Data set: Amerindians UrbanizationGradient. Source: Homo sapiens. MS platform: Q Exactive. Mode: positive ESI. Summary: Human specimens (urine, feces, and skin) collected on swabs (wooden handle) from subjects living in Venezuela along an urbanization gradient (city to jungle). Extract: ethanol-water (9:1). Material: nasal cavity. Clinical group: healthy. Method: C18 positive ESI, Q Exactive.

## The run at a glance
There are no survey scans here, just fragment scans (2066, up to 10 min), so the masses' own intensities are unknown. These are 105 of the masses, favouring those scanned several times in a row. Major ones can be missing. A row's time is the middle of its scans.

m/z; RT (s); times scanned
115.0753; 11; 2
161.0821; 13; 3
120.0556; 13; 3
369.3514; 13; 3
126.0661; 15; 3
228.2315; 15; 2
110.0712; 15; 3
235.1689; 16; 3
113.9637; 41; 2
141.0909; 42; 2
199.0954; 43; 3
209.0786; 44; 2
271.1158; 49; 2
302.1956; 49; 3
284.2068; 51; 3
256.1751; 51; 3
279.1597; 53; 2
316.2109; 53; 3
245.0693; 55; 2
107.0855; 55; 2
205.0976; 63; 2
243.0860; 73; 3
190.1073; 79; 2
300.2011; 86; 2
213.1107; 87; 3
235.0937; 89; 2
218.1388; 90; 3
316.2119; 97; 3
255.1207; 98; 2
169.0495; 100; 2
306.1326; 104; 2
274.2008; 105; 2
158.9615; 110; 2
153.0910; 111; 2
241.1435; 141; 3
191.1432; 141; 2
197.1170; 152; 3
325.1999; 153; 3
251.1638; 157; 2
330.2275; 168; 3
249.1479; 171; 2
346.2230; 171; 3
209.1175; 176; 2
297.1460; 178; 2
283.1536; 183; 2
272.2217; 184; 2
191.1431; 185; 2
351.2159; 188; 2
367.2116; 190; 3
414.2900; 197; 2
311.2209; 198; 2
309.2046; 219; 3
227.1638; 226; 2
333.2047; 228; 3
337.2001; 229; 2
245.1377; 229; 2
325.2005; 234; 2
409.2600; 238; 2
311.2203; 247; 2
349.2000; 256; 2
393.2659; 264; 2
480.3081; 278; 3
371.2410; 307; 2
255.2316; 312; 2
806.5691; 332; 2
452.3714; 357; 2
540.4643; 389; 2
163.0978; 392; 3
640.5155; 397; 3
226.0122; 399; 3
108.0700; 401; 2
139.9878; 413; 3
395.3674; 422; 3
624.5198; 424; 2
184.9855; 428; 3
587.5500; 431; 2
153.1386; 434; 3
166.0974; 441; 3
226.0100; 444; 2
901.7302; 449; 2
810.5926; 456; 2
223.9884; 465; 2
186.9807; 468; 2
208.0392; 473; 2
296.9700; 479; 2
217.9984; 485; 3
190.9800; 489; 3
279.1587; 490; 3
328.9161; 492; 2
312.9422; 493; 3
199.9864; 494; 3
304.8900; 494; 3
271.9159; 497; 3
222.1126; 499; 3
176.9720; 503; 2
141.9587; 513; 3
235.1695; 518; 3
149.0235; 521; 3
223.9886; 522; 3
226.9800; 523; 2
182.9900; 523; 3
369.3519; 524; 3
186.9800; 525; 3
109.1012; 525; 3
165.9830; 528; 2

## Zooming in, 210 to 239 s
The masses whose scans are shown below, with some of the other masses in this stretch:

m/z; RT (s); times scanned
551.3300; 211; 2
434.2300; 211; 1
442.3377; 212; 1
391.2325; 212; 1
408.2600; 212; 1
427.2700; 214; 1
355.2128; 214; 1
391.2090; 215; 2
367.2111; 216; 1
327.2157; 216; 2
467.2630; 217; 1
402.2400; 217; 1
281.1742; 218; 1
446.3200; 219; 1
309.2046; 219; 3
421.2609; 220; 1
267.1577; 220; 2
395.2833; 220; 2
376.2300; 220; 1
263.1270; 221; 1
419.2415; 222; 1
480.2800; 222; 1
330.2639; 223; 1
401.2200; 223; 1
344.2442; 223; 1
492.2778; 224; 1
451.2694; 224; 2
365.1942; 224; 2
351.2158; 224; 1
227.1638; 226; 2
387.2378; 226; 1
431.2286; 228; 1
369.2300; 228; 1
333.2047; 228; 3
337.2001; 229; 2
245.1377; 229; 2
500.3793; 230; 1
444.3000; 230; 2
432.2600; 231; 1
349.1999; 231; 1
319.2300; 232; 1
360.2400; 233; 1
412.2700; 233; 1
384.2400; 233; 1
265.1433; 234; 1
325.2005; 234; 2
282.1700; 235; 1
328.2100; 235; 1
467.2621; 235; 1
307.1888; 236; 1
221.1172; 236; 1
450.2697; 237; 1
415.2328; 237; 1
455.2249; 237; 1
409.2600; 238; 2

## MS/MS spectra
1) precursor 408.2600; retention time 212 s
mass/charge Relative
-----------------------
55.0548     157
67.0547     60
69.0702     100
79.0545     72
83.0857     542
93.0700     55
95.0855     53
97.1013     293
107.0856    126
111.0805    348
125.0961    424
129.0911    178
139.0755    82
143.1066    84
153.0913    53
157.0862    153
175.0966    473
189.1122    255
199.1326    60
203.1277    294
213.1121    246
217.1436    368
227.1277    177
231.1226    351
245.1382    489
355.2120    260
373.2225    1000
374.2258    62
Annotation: Likely formula C19H34O8 ([M+NH4]+, ion C19H38NO8+). Estimated probability 0.99.
Assigned peaks: 55.0548 C4H7+; 67.0547 C5H7+; 69.0702 C5H9+; 79.0545 C6H7+; 83.0857 C6H11+; 93.0700 C7H9+; 95.0855 C7H11+; 97.1013 C7H13+; 107.0856 C8H11+; 111.0805 C7H11O+; 129.0911 C7H13O2+; 139.0755 C8H11O2+; 143.1066 C8H15O2+; 153.0913 C9H13O2+; 157.0862 C8H13O3+; 175.0966 C8H15O4+; 189.1122 C9H17O4+; 199.1326 C11H19O3+; 203.1277 C10H19O4+; 213.1121 C11H17O4+; 217.1436 C11H21O4+; 231.1226 C11H19O5+; 245.1382 C12H21O5+; 355.2120 C19H31O6+ (2 H2O + NH3 lost); 373.2225 C19H33O7+ (H2O + NH3 lost)

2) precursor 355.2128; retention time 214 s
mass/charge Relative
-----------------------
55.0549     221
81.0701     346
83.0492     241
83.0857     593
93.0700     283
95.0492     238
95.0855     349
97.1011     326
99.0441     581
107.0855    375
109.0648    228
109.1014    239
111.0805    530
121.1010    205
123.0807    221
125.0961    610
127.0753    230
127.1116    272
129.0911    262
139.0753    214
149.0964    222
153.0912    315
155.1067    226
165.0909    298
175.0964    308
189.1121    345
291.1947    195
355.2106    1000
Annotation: Elutes with scan 1, and the two masses fit one molecule, C19H34O8, as [M+NH4]+ there and [M+H-2H2O]+ here. The ion is then C19H31O6+.
Assigned peaks: 55.0549 C4H7+; 81.0701 C6H9+; 83.0492 C5H7O+; 83.0857 C6H11+; 93.0700 C7H9+; 95.0492 C6H7O+; 95.0855 C7H11+; 97.1011 C7H13+; 99.0441 C5H7O2+; 107.0855 C8H11+; 109.0648 C7H9O+; 109.1014 C8H13+; 111.0805 C7H11O+; 127.0753 C7H11O2+; 127.1116 C8H15O+; 129.0911 C7H13O2+; 139.0753 C8H11O2+; 149.0964 C10H13O+; 153.0912 C9H13O2+; 155.1067 C9H15O2+; 165.0909 C10H13O2+; 175.0964 C8H15O4+; 189.1121 C9H17O4+; 291.1947 C18H27O3+ (CH2O2 + H2O lost); 355.2106 C19H31O6+ precursor

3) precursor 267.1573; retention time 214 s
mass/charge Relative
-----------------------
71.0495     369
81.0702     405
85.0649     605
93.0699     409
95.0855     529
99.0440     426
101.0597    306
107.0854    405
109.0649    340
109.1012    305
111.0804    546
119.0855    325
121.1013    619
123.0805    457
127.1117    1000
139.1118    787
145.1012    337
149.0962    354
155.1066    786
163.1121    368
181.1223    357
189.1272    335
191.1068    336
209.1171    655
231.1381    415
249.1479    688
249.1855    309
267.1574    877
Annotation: Ion formula C15H23O4+; adduct and structure open. Estimated probability 1.00.
Assigned peaks: 71.0495 C4H7O+; 81.0702 C6H9+; 85.0649 C5H9O+; 93.0699 C7H9+; 95.0855 C7H11+; 99.0440 C5H7O2+; 101.0597 C5H9O2+; 107.0854 C8H11+; 109.0649 C7H9O+; 109.1012 C8H13+; 111.0804 C7H11O+; 119.0855 C9H11+; 127.1117 C8H15O+; 139.1118 C9H15O+; 145.1012 C11H13+; 149.0962 C10H13O+; 155.1066 C9H15O2+; 163.1121 C11H15O+; 181.1223 C11H17O2+ (C4H6O2 lost); 189.1272 C13H17O+ (C2H6O3 lost); 191.1068 C12H15O2+ (C3H8O2 lost); 209.1171 C12H17O3+ (C3H6O lost); 231.1381 C15H19O2+ (2 H2O lost); 249.1479 C15H21O3+ (H2O lost); 267.1574 C15H23O4+ precursor
Chance of each structure: CC1=COC2OC3(C)CCC4C(C)CCC1C24OO3 as [M+H]+ 9%; Dihydroartemisinin, CC1CCC2C(C)C(O)OC3OC4(C)CCC1C32OO4 as [M+H-H2O]+ 5%; something else 86%

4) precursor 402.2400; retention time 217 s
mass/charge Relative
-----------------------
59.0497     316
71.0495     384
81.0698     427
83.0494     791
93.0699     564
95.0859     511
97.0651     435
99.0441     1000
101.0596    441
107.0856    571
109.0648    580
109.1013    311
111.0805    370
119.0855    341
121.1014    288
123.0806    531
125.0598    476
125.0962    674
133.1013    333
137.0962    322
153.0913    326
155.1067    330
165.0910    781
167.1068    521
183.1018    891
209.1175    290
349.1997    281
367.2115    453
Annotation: By mass alone: 119.0855 C9H11+, 109.1013 C8H13+, 107.0856 C8H11+, 95.0859 C7H11+, 93.0699 C7H9+, 81.0698 C6H9+, 59.0497 C3H7O+.

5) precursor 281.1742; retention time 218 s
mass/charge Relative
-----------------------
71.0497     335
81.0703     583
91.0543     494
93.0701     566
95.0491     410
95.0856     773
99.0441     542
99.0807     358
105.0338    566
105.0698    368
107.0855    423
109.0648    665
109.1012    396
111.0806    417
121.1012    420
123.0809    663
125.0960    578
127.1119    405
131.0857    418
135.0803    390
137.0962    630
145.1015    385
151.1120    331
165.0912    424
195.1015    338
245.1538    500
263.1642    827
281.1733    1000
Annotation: Ion formula C16H25O4+; adduct and structure open. Estimated probability 1.00.
Assigned peaks: 71.0497 C4H7O+; 81.0703 C6H9+; 91.0543 C7H7+; 93.0701 C7H9+; 95.0491 C6H7O+; 95.0856 C7H11+; 99.0441 C5H7O2+; 99.0807 C6H11O+; 105.0338 C7H5O+; 105.0698 C8H9+; 107.0855 C8H11+; 109.0648 C7H9O+; 109.1012 C8H13+; 111.0806 C7H11O+; 127.1119 C8H15O+; 131.0857 C10H11+; 135.0803 C9H11O+; 137.0962 C9H13O+; 145.1015 C11H13+; 151.1120 C10H15O+; 165.0912 C10H13O2+; 195.1015 C11H15O3+ (C5H10O lost); 245.1538 C16H21O2+ (2 H2O lost); 263.1642 C16H23O3+ (H2O lost); 281.1733 C16H25O4+ precursor

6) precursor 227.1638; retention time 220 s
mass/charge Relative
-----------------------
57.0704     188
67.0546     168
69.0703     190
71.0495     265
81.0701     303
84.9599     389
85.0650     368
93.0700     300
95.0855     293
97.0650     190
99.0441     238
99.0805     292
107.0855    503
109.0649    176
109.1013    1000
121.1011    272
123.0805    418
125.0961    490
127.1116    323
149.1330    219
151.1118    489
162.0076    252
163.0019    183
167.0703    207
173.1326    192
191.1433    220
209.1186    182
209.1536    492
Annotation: Ion formula C13H23O3+; adduct and structure open. Estimated probability 1.00.
Assigned peaks: 57.0704 C4H9+; 67.0546 C5H7+; 69.0703 C5H9+; 71.0495 C4H7O+; 81.0701 C6H9+; 85.0650 C5H9O+; 93.0700 C7H9+; 95.0855 C7H11+; 97.0650 C6H9O+; 99.0441 C5H7O2+; 99.0805 C6H11O+; 107.0855 C8H11+; 109.0649 C7H9O+; 109.1013 C8H13+; 127.1116 C8H15O+; 149.1330 C11H17+ (C2H6O3 lost); 151.1118 C10H15O+ (C3H8O2 lost); 173.1326 C13H17+ (3 H2O lost); 191.1433 C13H19O+ (2 H2O lost); 209.1536 C13H21O2+ (H2O lost)

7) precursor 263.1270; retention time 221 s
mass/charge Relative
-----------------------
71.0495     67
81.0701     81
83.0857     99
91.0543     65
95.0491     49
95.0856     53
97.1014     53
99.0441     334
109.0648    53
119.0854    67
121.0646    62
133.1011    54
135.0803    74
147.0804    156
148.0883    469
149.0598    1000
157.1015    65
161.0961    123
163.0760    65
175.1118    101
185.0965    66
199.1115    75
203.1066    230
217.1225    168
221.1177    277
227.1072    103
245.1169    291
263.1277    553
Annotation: Ion formula C15H19O4+; adduct and structure open. Estimated probability 1.00.
Assigned peaks: 71.0495 C4H7O+; 81.0701 C6H9+; 83.0857 C6H11+; 91.0543 C7H7+; 95.0491 C6H7O+; 95.0856 C7H11+; 97.1014 C7H13+; 99.0441 C5H7O2+; 109.0648 C7H9O+; 119.0854 C9H11+; 121.0646 C8H9O+; 135.0803 C9H11O+; 147.0804 C10H11O+; 148.0883 C10H12O+•; 149.0598 C9H9O2+; 157.1015 C12H13+; 161.0961 C11H13O+; 163.0760 C10H11O2+; 175.1118 C12H15O+ (C3H4O3 lost); 185.0965 C13H13O+ (C2H6O3 lost); 199.1115 C14H15O+ (CH2O2 + H2O lost); 203.1066 C13H15O2+ (C2H4O2 lost); 217.1225 C14H17O2+ (CH2O2 lost); 221.1177 C13H17O3+ (C2H2O lost); 227.1072 C15H15O2+ (2 H2O lost); 245.1169 C15H17O3+ (H2O lost); 263.1277 C15H19O4+ precursor

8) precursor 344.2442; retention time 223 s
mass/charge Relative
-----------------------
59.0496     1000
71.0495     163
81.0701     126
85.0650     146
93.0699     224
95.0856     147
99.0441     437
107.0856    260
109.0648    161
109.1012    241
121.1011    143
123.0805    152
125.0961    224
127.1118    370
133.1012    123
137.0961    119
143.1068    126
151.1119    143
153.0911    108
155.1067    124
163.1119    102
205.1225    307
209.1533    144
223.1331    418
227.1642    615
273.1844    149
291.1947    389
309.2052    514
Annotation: Likely formula C18H30O5 ([M+NH4]+, ion C18H34NO5+). Estimated probability 0.92.
Assigned peaks: 59.0496 C3H7O+; 71.0495 C4H7O+; 81.0701 C6H9+; 85.0650 C5H9O+; 93.0699 C7H9+; 95.0856 C7H11+; 99.0441 C5H7O2+; 107.0856 C8H11+; 109.0648 C7H9O+; 109.1012 C8H13+; 127.1118 C8H15O+; 137.0961 C9H13O+; 143.1068 C8H15O2+; 151.1119 C10H15O+; 153.0911 C9H13O2+; 155.1067 C9H15O2+; 163.1119 C11H15O+; 209.1533 C13H21O2+; 227.1642 C13H23O3+; 273.1844 C18H25O2+; 291.1947 C18H27O3+ (2 H2O + NH3 lost); 309.2052 C18H29O4+ (H2O + NH3 lost)

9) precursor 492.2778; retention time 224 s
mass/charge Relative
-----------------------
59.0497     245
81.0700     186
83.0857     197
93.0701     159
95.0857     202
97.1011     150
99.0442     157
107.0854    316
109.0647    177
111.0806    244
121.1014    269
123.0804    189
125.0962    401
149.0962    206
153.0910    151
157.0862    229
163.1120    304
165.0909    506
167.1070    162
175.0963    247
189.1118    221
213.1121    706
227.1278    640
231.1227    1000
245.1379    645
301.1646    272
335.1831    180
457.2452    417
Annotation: Likely formula C23H38O10 ([M+NH4]+, ion C23H42NO10+). Estimated probability 0.93.
Assigned peaks: 59.0497 C3H7O+; 81.0700 C6H9+; 83.0857 C6H11+; 93.0701 C7H9+; 95.0857 C7H11+; 97.1011 C7H13+; 99.0442 C5H7O2+; 107.0854 C8H11+; 109.0647 C7H9O+; 111.0806 C7H11O+; 149.0962 C10H13O+; 153.0910 C9H13O2+; 157.0862 C8H13O3+; 163.1120 C11H15O+; 165.0909 C10H13O2+; 167.1070 C10H15O2+; 175.0963 C8H15O4+; 189.1118 C9H17O4+; 213.1121 C11H17O4+; 227.1278 C12H19O4+; 231.1227 C11H19O5+; 245.1379 C12H21O5+; 301.1646 C15H25O6+; 457.2452 C23H37O9+ (H2O + NH3 lost)

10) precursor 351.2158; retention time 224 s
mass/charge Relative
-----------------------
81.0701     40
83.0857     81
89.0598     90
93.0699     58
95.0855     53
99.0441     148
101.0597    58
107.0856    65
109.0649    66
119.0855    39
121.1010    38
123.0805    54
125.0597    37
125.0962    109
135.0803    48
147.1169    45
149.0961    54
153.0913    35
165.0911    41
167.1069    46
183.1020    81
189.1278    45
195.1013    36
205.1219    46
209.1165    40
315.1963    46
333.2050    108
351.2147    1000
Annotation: Ion formula C20H31O5+; adduct and structure open. Estimated probability 1.00.
Assigned peaks: 81.0701 C6H9+; 83.0857 C6H11+; 93.0699 C7H9+; 95.0855 C7H11+; 99.0441 C5H7O2+; 101.0597 C5H9O2+; 107.0856 C8H11+; 109.0649 C7H9O+; 119.0855 C9H11+; 125.0597 C7H9O2+; 135.0803 C9H11O+; 147.1169 C11H15+; 149.0961 C10H13O+; 153.0913 C9H13O2+; 165.0911 C10H13O2+; 167.1069 C10H15O2+; 183.1020 C10H15O3+; 189.1278 C13H17O+; 195.1013 C11H15O3+; 205.1219 C13H17O2+; 209.1165 C12H17O3+; 315.1963 C20H27O3+ (2 H2O lost); 333.2050 C20H29O4+ (H2O lost); 351.2147 C20H31O5+ precursor

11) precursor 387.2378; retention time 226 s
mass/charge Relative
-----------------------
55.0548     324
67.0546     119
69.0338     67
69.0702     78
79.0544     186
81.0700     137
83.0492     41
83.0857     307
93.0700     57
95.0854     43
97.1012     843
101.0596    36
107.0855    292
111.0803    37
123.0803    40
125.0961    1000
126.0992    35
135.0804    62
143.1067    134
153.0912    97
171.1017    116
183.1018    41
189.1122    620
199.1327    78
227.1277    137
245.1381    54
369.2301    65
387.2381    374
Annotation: Ion formula C20H35O7+; adduct and structure open. Estimated probability 1.00.
Assigned peaks: 55.0548 C4H7+; 67.0546 C5H7+; 69.0338 C4H5O+; 69.0702 C5H9+; 79.0544 C6H7+; 81.0700 C6H9+; 83.0492 C5H7O+; 83.0857 C6H11+; 93.0700 C7H9+; 95.0854 C7H11+; 97.1012 C7H13+; 107.0855 C8H11+; 135.0804 C9H11O+; 143.1067 C8H15O2+; 153.0912 C9H13O2+; 171.1017 C9H15O3+; 183.1018 C10H15O3+; 189.1122 C9H17O4+; 199.1327 C11H19O3+; 227.1277 C12H19O4+; 245.1381 C12H21O5+; 369.2301 C20H33O6+ (H2O lost); 387.2381 C20H35O7+ precursor

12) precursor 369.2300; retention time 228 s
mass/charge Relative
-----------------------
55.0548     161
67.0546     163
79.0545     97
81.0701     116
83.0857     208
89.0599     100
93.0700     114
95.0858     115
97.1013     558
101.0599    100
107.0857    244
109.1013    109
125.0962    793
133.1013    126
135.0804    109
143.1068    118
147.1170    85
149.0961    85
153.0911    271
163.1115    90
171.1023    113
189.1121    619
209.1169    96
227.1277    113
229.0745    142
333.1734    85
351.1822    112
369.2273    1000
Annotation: Ion formula C20H33O6+; adduct and structure open. Estimated probability 0.98.
Assigned peaks: 55.0548 C4H7+; 67.0546 C5H7+; 79.0545 C6H7+; 81.0701 C6H9+; 83.0857 C6H11+; 89.0599 C4H9O2+; 93.0700 C7H9+; 95.0858 C7H11+; 97.1013 C7H13+; 101.0599 C5H9O2+; 107.0857 C8H11+; 109.1013 C8H13+; 135.0804 C9H11O+; 143.1068 C8H15O2+; 147.1170 C11H15+; 149.0961 C10H13O+; 153.0911 C9H13O2+; 163.1115 C11H15O+; 171.1023 C9H15O3+; 189.1121 C9H17O4+; 209.1169 C12H17O3+; 227.1277 C12H19O4+; 369.2273 C20H33O6+ precursor

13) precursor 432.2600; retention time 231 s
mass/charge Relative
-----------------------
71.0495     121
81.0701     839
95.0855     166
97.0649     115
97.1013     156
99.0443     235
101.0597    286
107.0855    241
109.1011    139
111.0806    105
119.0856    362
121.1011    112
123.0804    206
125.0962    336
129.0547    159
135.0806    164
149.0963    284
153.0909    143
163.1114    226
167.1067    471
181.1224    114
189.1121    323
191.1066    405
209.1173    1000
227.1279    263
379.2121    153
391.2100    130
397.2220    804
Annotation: Likely formula C21H34O8 ([M+NH4]+, ion C21H38NO8+). Estimated probability 0.99.
Assigned peaks: 71.0495 C4H7O+; 81.0701 C6H9+; 95.0855 C7H11+; 97.0649 C6H9O+; 97.1013 C7H13+; 99.0443 C5H7O2+; 101.0597 C5H9O2+; 107.0855 C8H11+; 109.1011 C8H13+; 111.0806 C7H11O+; 119.0856 C9H11+; 129.0547 C6H9O3+; 135.0806 C9H11O+; 149.0963 C10H13O+; 153.0909 C9H13O2+; 163.1114 C11H15O+; 167.1067 C10H15O2+; 181.1224 C11H17O2+; 189.1121 C9H17O4+; 191.1066 C12H15O2+; 209.1173 C12H17O3+; 227.1279 C12H19O4+; 379.2121 C21H31O6+ (2 H2O + NH3 lost); 397.2220 C21H33O7+ (H2O + NH3 lost)

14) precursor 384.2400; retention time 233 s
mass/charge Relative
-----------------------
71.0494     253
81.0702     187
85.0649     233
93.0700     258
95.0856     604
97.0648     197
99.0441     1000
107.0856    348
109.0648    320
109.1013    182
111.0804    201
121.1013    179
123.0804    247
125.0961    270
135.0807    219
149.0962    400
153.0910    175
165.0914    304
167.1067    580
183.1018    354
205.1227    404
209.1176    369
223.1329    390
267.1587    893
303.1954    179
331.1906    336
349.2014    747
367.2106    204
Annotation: Likely formula C20H30O6 ([M+NH4]+, ion C20H34NO6+). Estimated probability 0.92.
Assigned peaks: 71.0494 C4H7O+; 81.0702 C6H9+; 85.0649 C5H9O+; 93.0700 C7H9+; 95.0856 C7H11+; 97.0648 C6H9O+; 99.0441 C5H7O2+; 107.0856 C8H11+; 109.0648 C7H9O+; 109.1013 C8H13+; 111.0804 C7H11O+; 135.0807 C9H11O+; 149.0962 C10H13O+; 153.0910 C9H13O2+; 165.0914 C10H13O2+; 167.1067 C10H15O2+; 183.1018 C10H15O3+; 205.1227 C13H17O2+; 209.1176 C12H17O3+; 223.1329 C13H19O3+; 267.1587 C15H23O4+; 303.1954 C19H27O3+; 331.1906 C20H27O4+ (2 H2O + NH3 lost); 349.2014 C20H29O5+ (H2O + NH3 lost); 367.2106 C20H31O6+ (NH3 lost)

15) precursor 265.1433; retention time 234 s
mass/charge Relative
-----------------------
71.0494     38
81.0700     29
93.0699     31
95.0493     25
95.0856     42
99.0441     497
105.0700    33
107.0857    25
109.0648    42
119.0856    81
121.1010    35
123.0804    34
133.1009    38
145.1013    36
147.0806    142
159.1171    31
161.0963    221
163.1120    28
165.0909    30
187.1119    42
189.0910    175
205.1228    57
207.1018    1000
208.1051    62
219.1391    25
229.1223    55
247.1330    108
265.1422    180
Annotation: Ion formula C15H21O4+; adduct and structure open. Estimated probability 1.00.
Assigned peaks: 95.0856 C7H11+; 99.0441 C5H7O2+; 109.0648 C7H9O+; 119.0856 C9H11+; 147.0806 C10H11O+; 161.0963 C11H13O+; 187.1119 C13H15O+ (C2H6O3 lost); 189.0910 C12H13O2+ (C3H8O2 lost); 205.1228 C13H17O2+ (C2H4O2 lost); 207.1018 C12H15O3+ (C3H6O lost); 229.1223 C15H17O2+ (2 H2O lost); 247.1330 C15H19O3+ (H2O lost); 265.1422 C15H21O4+ precursor

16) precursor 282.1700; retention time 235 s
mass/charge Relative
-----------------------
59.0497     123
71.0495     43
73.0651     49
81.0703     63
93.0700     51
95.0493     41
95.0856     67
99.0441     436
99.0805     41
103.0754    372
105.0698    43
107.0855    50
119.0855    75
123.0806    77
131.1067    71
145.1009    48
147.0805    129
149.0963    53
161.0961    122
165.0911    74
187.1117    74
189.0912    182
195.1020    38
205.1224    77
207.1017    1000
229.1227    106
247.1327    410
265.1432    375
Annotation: Likely formula C15H20O4 ([M+NH4]+, ion C15H24NO4+). Estimated probability 0.96.
Assigned peaks: 59.0497 C3H7O+; 71.0495 C4H7O+; 73.0651 C4H9O+; 81.0703 C6H9+; 93.0700 C7H9+; 95.0493 C6H7O+; 95.0856 C7H11+; 99.0441 C5H7O2+; 99.0805 C6H11O+; 103.0754 C5H11O2+; 105.0698 C8H9+; 107.0855 C8H11+; 119.0855 C9H11+; 131.1067 C7H15O2+; 145.1009 C11H13+; 147.0805 C10H11O+; 149.0963 C10H13O+; 161.0961 C11H13O+; 165.0911 C10H13O2+; 187.1117 C13H15O+; 189.0912 C12H13O2+; 205.1224 C13H17O2+ (C2H7NO2 lost); 207.1017 C12H15O3+ (C3H9NO lost); 229.1227 C15H17O2+ (2 H2O + NH3 lost); 247.1327 C15H19O3+ (H2O + NH3 lost); 265.1432 C15H21O4+ (NH3 lost)

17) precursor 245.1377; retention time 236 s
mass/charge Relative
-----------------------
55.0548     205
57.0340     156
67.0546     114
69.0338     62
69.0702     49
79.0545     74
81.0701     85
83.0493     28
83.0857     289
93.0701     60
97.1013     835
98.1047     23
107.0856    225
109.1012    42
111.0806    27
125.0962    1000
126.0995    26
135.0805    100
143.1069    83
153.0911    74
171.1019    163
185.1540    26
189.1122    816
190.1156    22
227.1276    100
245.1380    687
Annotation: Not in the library, but it fragments like Diethyl 2-methyl-3-oxosuccinate (CCOC(=O)C(=O)C(C)C(=O)OCC) offset by +42.0470 = +C3H6. 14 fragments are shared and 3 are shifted. Likely C12H20O5, observed as [M+H]+. The scaffold is a hypothesis.
Assigned peaks: 55.0548 C4H7+; 57.0340 C3H5O+; 67.0546 C5H7+; 69.0338 C4H5O+; 69.0702 C5H9+; 79.0545 C6H7+; 81.0701 C6H9+; 83.0857 C6H11+; 93.0701 C7H9+; 97.1013 C7H13+; 107.0856 C8H11+; 109.1012 C8H13+; 111.0806 C7H11O+; 135.0805 C9H11O+; 153.0911 C9H13O2+ (C3H8O3 lost); 171.1019 C9H15O3+ (C3H6O2 lost); 189.1122 C9H17O4+ (C3H4O lost); 245.1380 C12H21O5+ precursor

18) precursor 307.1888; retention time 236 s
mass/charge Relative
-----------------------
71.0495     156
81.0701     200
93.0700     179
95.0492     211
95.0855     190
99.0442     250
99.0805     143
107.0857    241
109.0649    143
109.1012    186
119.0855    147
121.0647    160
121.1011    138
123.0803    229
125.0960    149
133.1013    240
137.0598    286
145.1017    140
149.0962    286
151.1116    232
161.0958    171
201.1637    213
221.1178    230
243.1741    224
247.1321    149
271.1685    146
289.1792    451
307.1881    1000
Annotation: Ion formula C18H27O4+; adduct and structure open. Estimated probability 0.97.
Assigned peaks: 71.0495 C4H7O+; 81.0701 C6H9+; 93.0700 C7H9+; 95.0492 C6H7O+; 95.0855 C7H11+; 99.0442 C5H7O2+; 99.0805 C6H11O+; 107.0857 C8H11+; 109.0649 C7H9O+; 109.1012 C8H13+; 119.0855 C9H11+; 121.0647 C8H9O+; 137.0598 C8H9O2+; 145.1017 C11H13+; 149.0962 C10H13O+; 151.1116 C10H15O+; 161.0958 C11H13O+; 201.1637 C15H21+; 221.1178 C13H17O3+ (C5H10O lost); 243.1741 C17H23O+ (CH2O2 + H2O lost); 247.1321 C15H19O3+ (C3H8O lost); 271.1685 C18H23O2+ (2 H2O lost); 289.1792 C18H25O3+ (H2O lost); 307.1881 C18H27O4+ precursor

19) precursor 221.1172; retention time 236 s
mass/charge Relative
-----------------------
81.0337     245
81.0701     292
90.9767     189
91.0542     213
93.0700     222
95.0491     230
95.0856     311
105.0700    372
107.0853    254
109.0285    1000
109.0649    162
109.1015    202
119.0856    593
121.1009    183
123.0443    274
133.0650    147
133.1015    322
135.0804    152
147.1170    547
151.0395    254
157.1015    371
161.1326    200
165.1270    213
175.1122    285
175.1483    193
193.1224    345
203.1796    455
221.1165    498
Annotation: Ion formula C13H17O3+; adduct and structure open. Estimated probability 1.00.
Assigned peaks: 81.0337 C5H5O+; 81.0701 C6H9+; 91.0542 C7H7+; 93.0700 C7H9+; 95.0491 C6H7O+; 95.0856 C7H11+; 105.0700 C8H9+; 107.0853 C8H11+; 109.0285 C6H5O2+; 109.0649 C7H9O+; 109.1015 C8H13+; 119.0856 C9H11+; 123.0443 C7H7O2+ (C6H10O lost); 133.0650 C9H9O+ (C4H8O2 lost); 135.0804 C9H11O+ (C4H6O2 lost); 147.1170 C11H15+ (C2H2O3 lost); 151.0395 C8H7O3+ (C5H10 lost); 157.1015 C12H13+ (CH2O2 + H2O lost); 165.1270 C11H17O+ (C2O2 lost); 175.1122 C12H15O+ (CH2O2 lost); 193.1224 C12H17O2+ (CO lost); 221.1165 C13H17O3+ precursor

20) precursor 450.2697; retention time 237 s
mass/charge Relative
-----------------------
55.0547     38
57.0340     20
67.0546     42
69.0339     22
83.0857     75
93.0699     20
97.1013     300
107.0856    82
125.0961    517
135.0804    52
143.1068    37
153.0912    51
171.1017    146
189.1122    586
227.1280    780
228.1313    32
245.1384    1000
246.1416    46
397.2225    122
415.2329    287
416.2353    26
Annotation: Best ion formula, uncertain: C21H40NO9+.
Assigned peaks: 67.0546 C5H7+; 83.0857 C6H11+; 97.1013 C7H13+; 107.0856 C8H11+; 135.0804 C9H11O+; 153.0912 C9H13O2+; 171.1017 C9H15O3+; 189.1122 C9H17O4+; 227.1280 C12H19O4+; 245.1384 C12H21O5+; 397.2225 C21H33O7+ (2 H2O + NH3 lost); 415.2329 C21H35O8+ (H2O + NH3 lost)

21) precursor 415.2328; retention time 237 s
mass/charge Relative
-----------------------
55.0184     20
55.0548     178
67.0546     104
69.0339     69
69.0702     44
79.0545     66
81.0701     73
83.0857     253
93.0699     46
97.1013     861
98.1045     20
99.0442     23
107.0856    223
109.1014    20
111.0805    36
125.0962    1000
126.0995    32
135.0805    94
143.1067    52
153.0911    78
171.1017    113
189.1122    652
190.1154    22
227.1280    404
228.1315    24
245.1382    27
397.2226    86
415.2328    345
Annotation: Ion formula C21H35O8+; adduct and structure open. Estimated probability 0.94.
Assigned peaks: 55.0548 C4H7+; 67.0546 C5H7+; 69.0339 C4H5O+; 69.0702 C5H9+; 79.0545 C6H7+; 81.0701 C6H9+; 83.0857 C6H11+; 93.0699 C7H9+; 97.1013 C7H13+; 107.0856 C8H11+; 135.0805 C9H11O+; 143.1067 C8H15O2+; 153.0911 C9H13O2+; 171.1017 C9H15O3+; 189.1122 C9H17O4+; 227.1280 C12H19O4+; 397.2226 C21H33O7+ (H2O lost); 415.2328 C21H35O8+ precursor

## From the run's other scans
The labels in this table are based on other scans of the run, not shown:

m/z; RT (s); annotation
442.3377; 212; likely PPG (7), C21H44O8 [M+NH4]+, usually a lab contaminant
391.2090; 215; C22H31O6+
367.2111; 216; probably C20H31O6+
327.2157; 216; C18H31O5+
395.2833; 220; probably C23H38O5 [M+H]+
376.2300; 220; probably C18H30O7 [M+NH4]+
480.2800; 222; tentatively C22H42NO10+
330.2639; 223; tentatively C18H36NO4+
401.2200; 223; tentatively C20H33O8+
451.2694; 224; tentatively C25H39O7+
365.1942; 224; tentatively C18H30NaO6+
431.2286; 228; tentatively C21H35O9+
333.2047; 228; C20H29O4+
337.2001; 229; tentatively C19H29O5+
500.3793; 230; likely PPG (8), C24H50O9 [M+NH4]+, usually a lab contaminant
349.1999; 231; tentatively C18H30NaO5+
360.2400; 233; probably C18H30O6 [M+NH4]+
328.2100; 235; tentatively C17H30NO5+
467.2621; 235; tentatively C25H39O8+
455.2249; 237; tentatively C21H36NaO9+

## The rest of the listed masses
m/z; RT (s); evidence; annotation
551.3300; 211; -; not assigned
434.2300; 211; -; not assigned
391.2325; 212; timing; probably [M+H]+ of the molecule that gives 408.2600 (C19H34O8)
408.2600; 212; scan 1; probably C19H34O8 [M+NH4]+
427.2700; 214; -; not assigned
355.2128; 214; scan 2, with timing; probably [M+H-2H2O]+ of the molecule that gives 408.2600 (C19H34O8)
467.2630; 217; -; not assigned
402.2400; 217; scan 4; not assigned
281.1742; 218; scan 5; C16H25O4+
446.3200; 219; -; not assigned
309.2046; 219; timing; probably [M+H-H2O]+ of the molecule that gives 344.2442 (C18H30O5)
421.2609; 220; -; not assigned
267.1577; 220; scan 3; C15H23O4+
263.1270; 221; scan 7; C15H19O4+
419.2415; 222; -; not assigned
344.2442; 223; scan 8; probably C18H30O5 [M+NH4]+
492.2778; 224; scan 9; probably C23H38O10 [M+NH4]+
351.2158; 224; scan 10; C20H31O5+
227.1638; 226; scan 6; C13H23O3+
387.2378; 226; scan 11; C20H35O7+
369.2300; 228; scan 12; C20H33O6+
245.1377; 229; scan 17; probably C12H20O5 [M+H]+
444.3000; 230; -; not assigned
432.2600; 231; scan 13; probably C21H34O8 [M+NH4]+
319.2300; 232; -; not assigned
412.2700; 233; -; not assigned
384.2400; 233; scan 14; probably C20H30O6 [M+NH4]+
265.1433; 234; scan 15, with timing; probably [M+H]+ of the molecule that gives 282.1700 (C15H20O4)
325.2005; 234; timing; probably [M+H-H2O]+ of the molecule that gives 360.2400 (C18H30O6)
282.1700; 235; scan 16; probably C15H20O4 [M+NH4]+
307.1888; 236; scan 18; C18H27O4+
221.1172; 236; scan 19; C13H17O3+
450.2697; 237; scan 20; tentatively C21H40NO9+
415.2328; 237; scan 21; C21H35O8+
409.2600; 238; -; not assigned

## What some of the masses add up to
- At 212 s, 3 masses probably come from one molecule, C19H34O8: 408.2600 [M+NH4]+, 391.2325 [M+H]+ and 355.2128 [M+H-2H2O]+.
- At 223 s, 2 masses probably come from one molecule, C18H30O5: 344.2442 [M+NH4]+ and 309.2046 [M+H-H2O]+.
- At 233 s, 2 masses probably come from one molecule, C18H30O6: 360.2400 [M+NH4]+ and 325.2005 [M+H-H2O]+.
- At 235 s, 2 masses probably come from one molecule, C15H20O4: 282.1700 [M+NH4]+ and 265.1433 [M+H]+.